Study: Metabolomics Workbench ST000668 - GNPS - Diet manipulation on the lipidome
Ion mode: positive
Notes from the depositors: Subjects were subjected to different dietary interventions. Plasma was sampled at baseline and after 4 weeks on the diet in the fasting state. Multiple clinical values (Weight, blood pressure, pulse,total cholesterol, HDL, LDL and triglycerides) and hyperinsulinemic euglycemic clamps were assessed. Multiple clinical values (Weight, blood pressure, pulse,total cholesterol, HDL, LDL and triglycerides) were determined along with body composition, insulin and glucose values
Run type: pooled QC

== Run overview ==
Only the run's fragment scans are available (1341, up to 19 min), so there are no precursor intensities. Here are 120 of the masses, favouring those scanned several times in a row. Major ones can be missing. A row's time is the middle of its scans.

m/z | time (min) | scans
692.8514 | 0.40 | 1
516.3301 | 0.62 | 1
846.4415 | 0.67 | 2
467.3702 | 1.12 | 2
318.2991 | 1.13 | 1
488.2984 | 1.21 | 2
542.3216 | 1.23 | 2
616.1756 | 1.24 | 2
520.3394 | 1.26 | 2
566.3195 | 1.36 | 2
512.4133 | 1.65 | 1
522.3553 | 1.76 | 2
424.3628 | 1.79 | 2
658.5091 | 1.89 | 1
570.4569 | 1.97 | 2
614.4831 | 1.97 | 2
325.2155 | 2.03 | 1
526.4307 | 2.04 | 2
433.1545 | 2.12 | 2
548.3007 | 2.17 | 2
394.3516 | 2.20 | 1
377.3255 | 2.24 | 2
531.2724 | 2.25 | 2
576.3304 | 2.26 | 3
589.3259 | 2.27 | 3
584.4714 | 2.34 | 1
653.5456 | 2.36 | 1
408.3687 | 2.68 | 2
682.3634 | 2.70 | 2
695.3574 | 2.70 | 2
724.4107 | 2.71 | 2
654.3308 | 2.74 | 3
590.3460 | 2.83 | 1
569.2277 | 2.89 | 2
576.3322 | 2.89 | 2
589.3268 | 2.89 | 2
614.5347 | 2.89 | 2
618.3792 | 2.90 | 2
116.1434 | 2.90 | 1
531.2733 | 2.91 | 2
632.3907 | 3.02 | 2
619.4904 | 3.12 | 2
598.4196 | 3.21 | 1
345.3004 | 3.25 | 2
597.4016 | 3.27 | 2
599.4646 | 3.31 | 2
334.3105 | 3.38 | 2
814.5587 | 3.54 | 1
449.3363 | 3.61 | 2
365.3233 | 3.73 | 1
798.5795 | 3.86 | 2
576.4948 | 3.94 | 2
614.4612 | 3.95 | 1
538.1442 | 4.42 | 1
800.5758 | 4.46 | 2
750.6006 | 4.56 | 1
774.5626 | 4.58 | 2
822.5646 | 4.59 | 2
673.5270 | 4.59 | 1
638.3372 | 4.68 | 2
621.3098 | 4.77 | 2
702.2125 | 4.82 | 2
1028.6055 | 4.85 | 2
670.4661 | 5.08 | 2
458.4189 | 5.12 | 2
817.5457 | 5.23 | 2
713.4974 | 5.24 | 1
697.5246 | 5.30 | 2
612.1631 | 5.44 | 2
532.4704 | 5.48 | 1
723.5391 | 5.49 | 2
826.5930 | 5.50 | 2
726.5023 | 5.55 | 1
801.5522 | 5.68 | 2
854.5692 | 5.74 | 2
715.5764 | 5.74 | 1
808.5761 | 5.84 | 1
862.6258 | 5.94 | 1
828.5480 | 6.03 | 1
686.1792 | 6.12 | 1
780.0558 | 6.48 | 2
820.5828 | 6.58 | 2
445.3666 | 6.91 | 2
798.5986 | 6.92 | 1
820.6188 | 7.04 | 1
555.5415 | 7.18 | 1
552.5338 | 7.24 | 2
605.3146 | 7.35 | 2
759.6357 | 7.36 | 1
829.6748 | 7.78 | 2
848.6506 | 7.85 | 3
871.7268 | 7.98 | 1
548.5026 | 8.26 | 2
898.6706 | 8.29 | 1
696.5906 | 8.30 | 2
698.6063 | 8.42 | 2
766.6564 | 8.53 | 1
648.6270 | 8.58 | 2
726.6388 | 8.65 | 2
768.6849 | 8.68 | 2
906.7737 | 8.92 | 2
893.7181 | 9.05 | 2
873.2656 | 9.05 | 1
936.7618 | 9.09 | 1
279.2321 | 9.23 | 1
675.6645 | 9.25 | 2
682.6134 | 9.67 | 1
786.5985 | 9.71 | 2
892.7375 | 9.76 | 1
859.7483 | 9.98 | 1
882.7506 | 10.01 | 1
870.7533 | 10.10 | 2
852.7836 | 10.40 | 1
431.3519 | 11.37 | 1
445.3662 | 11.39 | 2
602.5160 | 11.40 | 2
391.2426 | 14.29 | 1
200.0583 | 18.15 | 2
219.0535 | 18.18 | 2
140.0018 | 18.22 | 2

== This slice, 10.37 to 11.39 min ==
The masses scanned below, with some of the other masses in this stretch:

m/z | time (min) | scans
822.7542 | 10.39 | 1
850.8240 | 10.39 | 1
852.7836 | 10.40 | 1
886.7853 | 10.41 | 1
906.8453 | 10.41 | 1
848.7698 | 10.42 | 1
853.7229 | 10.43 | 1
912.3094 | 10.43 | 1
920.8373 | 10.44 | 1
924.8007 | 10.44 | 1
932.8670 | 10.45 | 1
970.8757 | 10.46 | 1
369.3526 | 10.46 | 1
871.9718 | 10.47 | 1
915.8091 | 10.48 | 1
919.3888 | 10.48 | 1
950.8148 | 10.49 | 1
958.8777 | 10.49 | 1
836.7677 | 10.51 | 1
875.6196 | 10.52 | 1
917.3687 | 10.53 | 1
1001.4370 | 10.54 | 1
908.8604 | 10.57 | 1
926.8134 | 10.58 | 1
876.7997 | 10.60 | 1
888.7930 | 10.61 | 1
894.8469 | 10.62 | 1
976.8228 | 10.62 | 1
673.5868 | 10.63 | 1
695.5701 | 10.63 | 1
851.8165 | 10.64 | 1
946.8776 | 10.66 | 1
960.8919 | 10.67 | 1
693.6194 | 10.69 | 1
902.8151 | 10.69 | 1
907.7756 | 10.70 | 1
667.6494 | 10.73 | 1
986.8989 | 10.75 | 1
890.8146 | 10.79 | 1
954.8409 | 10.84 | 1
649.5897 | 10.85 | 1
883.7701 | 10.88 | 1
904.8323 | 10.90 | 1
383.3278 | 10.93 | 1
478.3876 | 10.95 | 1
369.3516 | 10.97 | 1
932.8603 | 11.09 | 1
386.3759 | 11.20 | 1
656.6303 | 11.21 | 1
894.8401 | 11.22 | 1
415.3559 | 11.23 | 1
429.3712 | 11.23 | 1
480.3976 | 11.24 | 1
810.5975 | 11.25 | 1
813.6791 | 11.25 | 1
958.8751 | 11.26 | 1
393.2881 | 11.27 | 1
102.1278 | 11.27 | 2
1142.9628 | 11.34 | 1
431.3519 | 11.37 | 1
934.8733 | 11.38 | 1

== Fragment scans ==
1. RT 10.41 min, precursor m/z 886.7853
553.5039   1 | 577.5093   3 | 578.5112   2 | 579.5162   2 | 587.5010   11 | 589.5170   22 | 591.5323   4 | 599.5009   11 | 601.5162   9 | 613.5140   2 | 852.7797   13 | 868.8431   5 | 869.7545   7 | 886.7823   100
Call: Assigned product ions: 589.5170 C38H69O4+, 587.5010 C38H67O4+. Composition C56H104NO6+; not identified further. (p = 1.00) Likely class: Glycerolipids.

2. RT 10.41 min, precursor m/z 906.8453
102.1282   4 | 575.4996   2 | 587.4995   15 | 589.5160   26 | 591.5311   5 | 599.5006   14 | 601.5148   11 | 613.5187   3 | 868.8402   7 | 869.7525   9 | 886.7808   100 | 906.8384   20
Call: Best ion formula, uncertain: C57H112NO6+. Much of the strong signal is not assigned to this ion.

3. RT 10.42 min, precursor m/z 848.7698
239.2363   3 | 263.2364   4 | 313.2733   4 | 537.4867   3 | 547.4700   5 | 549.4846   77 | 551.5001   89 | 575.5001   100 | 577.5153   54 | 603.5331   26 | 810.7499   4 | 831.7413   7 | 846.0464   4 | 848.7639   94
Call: Fragment formulas: 575.5001 C37H67O4+, 551.5001 C35H67O4+. Lipid: TG 50:2 (C53H98O6, [M+NH4]+). Sum composition; the individual chains are not resolved.

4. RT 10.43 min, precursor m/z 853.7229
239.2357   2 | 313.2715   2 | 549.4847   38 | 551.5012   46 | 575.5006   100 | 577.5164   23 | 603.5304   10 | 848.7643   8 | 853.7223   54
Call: Comes out with scan 3, and the two masses fit one molecule, C53H98O6, as [M+NH4]+ there and [M+Na]+ here. The ion is then C53H98NaO6+.

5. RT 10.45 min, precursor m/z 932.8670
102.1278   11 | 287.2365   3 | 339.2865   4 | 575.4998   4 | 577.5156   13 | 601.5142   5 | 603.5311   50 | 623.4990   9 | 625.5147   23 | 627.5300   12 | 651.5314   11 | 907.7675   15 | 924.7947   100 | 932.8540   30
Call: Assigned ions: 603.5311 C39H71O4+, 577.5156 C37H69O4+. Composition C59H114NO6+; not identified further. Much of the strong signal is not assigned to this ion.

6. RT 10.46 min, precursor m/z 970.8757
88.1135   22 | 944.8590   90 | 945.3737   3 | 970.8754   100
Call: Best ion formula, uncertain: C62H116NO6+. (p = 0.86)

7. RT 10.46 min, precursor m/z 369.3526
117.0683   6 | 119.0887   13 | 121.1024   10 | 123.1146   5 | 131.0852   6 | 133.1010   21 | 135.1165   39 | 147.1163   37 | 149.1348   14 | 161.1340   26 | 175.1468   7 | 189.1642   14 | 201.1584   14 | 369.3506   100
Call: Best ion formula, uncertain: C27H45+. (p = 0.75)

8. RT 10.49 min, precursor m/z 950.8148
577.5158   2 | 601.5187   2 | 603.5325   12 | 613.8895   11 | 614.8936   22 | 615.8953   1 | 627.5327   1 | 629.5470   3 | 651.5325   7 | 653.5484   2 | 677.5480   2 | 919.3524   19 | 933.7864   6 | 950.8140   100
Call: Fragments: 933.7864 C61H105O6+, 651.5325 C43H71O4+, 629.5470 C41H73O4+, 603.5325 C39H71O4+. triacylglycerol; TG 58:7; C61H104O6; [M+NH4]+. Sum composition; the individual chains are not resolved.

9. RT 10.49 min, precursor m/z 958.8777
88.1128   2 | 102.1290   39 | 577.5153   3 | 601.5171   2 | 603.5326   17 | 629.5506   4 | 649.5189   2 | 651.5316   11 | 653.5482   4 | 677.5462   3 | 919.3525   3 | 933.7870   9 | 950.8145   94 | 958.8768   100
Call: Best ion formula, uncertain: C61H116NO6+.

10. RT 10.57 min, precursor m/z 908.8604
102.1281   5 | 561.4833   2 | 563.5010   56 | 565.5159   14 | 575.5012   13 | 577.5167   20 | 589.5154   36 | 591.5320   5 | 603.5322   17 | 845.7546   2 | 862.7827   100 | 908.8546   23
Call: Composition C57H114NO6+; not identified further. Much of the strong signal is not assigned to this ion.

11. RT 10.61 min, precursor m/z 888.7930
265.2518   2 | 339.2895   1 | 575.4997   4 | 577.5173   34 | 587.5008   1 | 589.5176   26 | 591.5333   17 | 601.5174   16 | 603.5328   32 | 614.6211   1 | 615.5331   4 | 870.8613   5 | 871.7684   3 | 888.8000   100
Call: Fragment formulas: 603.5328 C39H71O4+, 601.5174 C39H69O4+, 591.5333 C38H71O4+, 589.5176 C38H69O4+, 577.5173 C37H69O4+, 575.4997 C37H67O4+. Composition C56H106NO6+; not identified further. (p = 1.00) Likely class: Glycerolipids.

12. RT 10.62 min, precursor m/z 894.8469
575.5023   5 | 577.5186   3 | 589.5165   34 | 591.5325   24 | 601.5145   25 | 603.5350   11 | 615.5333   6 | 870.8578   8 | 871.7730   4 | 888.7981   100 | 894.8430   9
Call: Composition C56H112NO6+; not identified further. This scan alone may not settle the call. Much of the strong signal is not assigned to this ion.

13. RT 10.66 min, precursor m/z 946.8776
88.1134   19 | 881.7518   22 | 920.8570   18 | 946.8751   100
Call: Best ion formula, uncertain: C60H116NO6+. This scan alone may not settle the call.

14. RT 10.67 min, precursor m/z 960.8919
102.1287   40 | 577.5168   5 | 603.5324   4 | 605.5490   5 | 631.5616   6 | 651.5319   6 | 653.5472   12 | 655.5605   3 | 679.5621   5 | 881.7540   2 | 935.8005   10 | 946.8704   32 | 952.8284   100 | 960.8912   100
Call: Peaks explained: 631.5616 C41H75O4+, 605.5490 C39H73O4+. Best ion formula, uncertain: C61H118NO6+.

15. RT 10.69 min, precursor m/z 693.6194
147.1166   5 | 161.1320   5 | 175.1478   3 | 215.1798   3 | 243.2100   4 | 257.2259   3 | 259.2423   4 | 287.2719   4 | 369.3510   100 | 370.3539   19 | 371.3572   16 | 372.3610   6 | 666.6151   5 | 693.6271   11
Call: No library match. No confident formula. Fragments with one fitting formula: 161.1320 C12H17+, 147.1166 C11H15+.

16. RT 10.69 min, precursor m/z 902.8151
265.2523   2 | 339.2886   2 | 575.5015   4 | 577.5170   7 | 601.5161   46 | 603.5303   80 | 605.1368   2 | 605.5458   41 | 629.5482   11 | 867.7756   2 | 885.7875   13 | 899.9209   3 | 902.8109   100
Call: Assigned ions: 605.5458 C39H73O4+, 603.5303 C39H71O4+, 601.5161 C39H69O4+. Lipid: TG 54:3 (C57H104O6, [M+NH4]+).

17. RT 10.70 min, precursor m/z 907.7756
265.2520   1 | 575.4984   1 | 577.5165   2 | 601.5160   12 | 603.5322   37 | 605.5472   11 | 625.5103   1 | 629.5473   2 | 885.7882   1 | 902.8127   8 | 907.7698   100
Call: Appears at about the same time as scan 16, and together they fit one molecule, C57H104O6, as [M+NH4]+ there and [M+Na]+ here. That would make the ion C57H104NaO6+.

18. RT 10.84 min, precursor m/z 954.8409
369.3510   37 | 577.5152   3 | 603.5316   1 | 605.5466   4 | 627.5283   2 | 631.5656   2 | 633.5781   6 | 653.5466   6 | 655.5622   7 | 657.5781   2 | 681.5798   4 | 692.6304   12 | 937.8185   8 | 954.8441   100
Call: Fragment formulas: 937.8185 C61H109O6+, 369.3510 C27H45+. Best ion formula, uncertain: C61H112NO6+.

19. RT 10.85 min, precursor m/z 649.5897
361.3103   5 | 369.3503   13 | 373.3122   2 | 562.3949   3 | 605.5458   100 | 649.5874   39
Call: Composition C45H77O2+; not identified further. This scan alone may not settle the call. Much of the strong signal is not assigned to this ion.

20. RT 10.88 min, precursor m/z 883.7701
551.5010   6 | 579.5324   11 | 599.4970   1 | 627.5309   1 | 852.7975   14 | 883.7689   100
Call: Composition C55H104NaO6+; not identified further. (p = 0.98) Likely class: Glycerolipids. This ion alone may not settle the call.

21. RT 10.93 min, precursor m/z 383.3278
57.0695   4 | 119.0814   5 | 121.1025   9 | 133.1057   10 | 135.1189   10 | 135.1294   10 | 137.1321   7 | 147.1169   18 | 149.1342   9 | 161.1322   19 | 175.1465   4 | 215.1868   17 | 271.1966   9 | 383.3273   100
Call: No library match. No confident formula. Fragments with one fitting formula: 161.1322 C12H17+, 147.1169 C11H15+, 137.1321 C10H17+, 57.0695 C4H9+.

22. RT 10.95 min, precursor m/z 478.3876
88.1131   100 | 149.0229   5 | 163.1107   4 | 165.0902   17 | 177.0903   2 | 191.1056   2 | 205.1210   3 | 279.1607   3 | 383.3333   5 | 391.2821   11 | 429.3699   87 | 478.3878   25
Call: Fragments: 165.0902 C10H13O2+, 88.1131 C5H14N+. Best ion formula, uncertain: C29H52NO4+. (p = 0.59)

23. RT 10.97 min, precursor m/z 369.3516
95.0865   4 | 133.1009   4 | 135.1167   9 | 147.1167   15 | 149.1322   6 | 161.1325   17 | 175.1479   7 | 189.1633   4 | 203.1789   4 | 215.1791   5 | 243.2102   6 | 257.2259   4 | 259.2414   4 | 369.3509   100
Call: Assigned product ions: 161.1325 C12H17+, 147.1167 C11H15+. Composition C27H45+; not identified further. (p = 1.00) Likely class: Steroids and steroid derivatives.

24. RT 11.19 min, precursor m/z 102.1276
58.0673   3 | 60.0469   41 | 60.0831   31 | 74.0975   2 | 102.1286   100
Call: Best ion formula, uncertain: C6H16N+.

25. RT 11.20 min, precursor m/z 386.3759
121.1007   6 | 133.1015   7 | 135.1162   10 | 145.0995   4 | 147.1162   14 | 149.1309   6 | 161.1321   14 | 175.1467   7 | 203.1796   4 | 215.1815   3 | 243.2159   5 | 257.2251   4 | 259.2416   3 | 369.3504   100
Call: Composition C27H48N+; not identified further. (p = 1.00) Likely class: Steroids and steroid derivatives.

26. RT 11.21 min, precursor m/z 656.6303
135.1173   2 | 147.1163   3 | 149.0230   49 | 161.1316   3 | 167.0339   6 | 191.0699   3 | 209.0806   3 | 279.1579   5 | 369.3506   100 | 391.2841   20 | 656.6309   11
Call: Level 3: CE 17:0 | C44H78O2 | [M+NH4]+.

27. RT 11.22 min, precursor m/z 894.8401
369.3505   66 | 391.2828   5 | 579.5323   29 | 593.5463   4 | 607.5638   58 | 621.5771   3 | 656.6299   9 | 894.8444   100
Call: Assigned ions: 607.5638 C39H75O4+, 579.5323 C37H71O4+, 391.2828 C24H39O4+, 369.3505 C27H45+. Ion C56H112NO6+, likely [M+NH4]+ of C56H108O6; structure open. (p = 0.97) Likely class: Glycerolipids.

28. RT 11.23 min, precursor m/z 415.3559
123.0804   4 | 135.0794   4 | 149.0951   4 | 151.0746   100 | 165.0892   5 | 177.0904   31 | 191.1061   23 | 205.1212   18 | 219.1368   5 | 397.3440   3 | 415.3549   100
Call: Peaks explained: 191.1061 C12H15O2+, 177.0904 C11H13O2+, 151.0746 C9H11O2+. Composition C28H47O2+; not identified further. (p = 0.99)

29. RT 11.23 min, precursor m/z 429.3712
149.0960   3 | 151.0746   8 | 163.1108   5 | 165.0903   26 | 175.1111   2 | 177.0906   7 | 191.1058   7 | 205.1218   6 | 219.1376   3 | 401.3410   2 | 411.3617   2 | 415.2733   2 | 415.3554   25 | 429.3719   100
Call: Fragment formulas: 415.3554 C28H47O2+, 205.1218 C13H17O2+, 191.1058 C12H15O2+, 177.0906 C11H13O2+, 165.0903 C10H13O2+, 151.0746 C9H11O2+. Composition C29H49O2+; not identified further. (p = 0.99)

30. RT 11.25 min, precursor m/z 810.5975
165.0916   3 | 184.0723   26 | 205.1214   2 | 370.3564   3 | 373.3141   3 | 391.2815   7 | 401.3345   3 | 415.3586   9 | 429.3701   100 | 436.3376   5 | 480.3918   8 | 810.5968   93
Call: Fragment formulas: 429.3701 C29H49O2+, 415.3586 C28H47O2+, 391.2815 C24H39O4+, 184.0723 C5H15NO4P+. A weak lead: PC 38:4, C46H84NO8P, [M+H]+. (p = 0.59)

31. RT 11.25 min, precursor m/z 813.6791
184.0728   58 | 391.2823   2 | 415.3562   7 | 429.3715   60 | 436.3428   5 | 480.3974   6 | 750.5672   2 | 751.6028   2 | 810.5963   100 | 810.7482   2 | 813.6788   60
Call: Lipid: SM 42:2;O2 (C47H93N2O6P, [M+H]+).

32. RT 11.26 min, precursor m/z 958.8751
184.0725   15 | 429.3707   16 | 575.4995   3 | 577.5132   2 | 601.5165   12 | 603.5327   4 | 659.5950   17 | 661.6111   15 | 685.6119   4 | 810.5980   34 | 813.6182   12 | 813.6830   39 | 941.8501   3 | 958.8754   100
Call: Fragments: 661.6111 C43H81O4+, 659.5950 C43H79O4+, 601.5165 C39H69O4+, 429.3707 C29H49O2+. [M+NH4]+ of TG 58:3, C61H112O6 (rule-based lipid annotation).

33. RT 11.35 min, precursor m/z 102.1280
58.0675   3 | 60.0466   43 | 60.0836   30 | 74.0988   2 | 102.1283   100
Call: Best ion formula, uncertain: C6H16N+.

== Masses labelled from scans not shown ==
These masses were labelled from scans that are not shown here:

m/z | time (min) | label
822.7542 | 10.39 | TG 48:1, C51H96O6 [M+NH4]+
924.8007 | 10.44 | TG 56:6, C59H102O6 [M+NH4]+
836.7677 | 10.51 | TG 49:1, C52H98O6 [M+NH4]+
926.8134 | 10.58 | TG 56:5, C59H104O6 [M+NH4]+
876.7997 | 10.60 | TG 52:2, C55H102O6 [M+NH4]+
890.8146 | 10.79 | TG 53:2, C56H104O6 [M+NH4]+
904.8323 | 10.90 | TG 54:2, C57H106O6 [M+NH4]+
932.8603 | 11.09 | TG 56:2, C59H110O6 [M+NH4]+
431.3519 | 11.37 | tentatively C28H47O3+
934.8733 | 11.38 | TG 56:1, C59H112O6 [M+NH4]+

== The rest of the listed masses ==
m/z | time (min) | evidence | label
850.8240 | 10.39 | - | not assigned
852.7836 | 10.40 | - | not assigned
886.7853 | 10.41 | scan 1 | C56H104NO6+
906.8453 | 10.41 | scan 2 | tentatively C57H112NO6+ (the spectrum may be mixed)
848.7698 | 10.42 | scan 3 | TG 50:2, C53H98O6 [M+NH4]+
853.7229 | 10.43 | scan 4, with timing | probably [M+Na]+ of the molecule that gives 848.7698 (TG 50:2)
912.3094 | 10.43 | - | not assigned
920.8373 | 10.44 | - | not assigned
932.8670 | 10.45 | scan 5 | probably C59H114NO6+ (the spectrum may be mixed)
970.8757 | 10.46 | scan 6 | tentatively C62H116NO6+
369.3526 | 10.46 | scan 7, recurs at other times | tentatively C27H45+ (perhaps background, or a peak's tail)
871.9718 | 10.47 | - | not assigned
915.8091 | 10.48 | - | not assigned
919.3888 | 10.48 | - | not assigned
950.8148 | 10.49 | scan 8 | TG 58:7, C61H104O6 [M+NH4]+
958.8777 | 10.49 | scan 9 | tentatively C61H116NO6+
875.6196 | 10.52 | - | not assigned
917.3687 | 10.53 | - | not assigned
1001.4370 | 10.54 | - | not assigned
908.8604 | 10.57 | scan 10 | probably C57H114NO6+ (the spectrum may be mixed)
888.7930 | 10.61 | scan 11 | C56H106NO6+
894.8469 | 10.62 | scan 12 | probably C56H112NO6+ (the spectrum may be mixed)
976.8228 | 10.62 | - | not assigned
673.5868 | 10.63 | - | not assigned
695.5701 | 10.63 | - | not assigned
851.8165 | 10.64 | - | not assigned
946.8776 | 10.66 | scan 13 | tentatively C60H116NO6+
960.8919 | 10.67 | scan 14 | tentatively C61H118NO6+
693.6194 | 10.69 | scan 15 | not assigned
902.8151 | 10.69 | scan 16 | TG 54:3, C57H104O6 [M+NH4]+
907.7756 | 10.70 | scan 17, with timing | probably [M+Na]+ of the molecule that gives 902.8151 (TG 54:3)
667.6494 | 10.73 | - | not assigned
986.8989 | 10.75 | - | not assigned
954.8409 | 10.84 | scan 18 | tentatively C61H112NO6+
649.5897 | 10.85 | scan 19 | probably C45H77O2+ (the spectrum may be mixed)
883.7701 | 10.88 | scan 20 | probably C55H104NaO6+
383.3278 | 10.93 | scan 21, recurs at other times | not assigned (perhaps background, or a peak's tail)
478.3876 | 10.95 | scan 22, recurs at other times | tentatively C29H52NO4+ (perhaps background, or a peak's tail)
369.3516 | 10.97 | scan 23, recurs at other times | C27H45+ (perhaps background, or a peak's tail)
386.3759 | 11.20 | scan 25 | C27H48N+
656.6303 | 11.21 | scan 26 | CE 17:0, C44H78O2 [M+NH4]+
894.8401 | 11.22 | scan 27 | probably C56H108O6 [M+NH4]+
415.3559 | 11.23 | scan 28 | C28H47O2+
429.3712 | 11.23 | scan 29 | C29H49O2+
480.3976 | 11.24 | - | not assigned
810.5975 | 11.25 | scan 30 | tentatively PC 38:4, C46H84NO8P [M+H]+
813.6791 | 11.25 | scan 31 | SM 42:2;O2, C47H93N2O6P [M+H]+
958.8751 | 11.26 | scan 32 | TG 58:3, C61H112O6 [M+NH4]+
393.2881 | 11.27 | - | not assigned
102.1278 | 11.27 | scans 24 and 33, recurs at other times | tentatively C6H16N+ (perhaps background, or a peak's tail)
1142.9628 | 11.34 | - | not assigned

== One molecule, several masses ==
- At 10.42 min, 2 masses probably come from one molecule, TG 50:2 (C53H98O6): 848.7698 [M+NH4]+ and 853.7229 [M+Na]+.
- At 10.69 min, 2 masses probably come from one molecule, TG 54:3 (C57H104O6): 902.8151 [M+NH4]+ and 907.7756 [M+Na]+.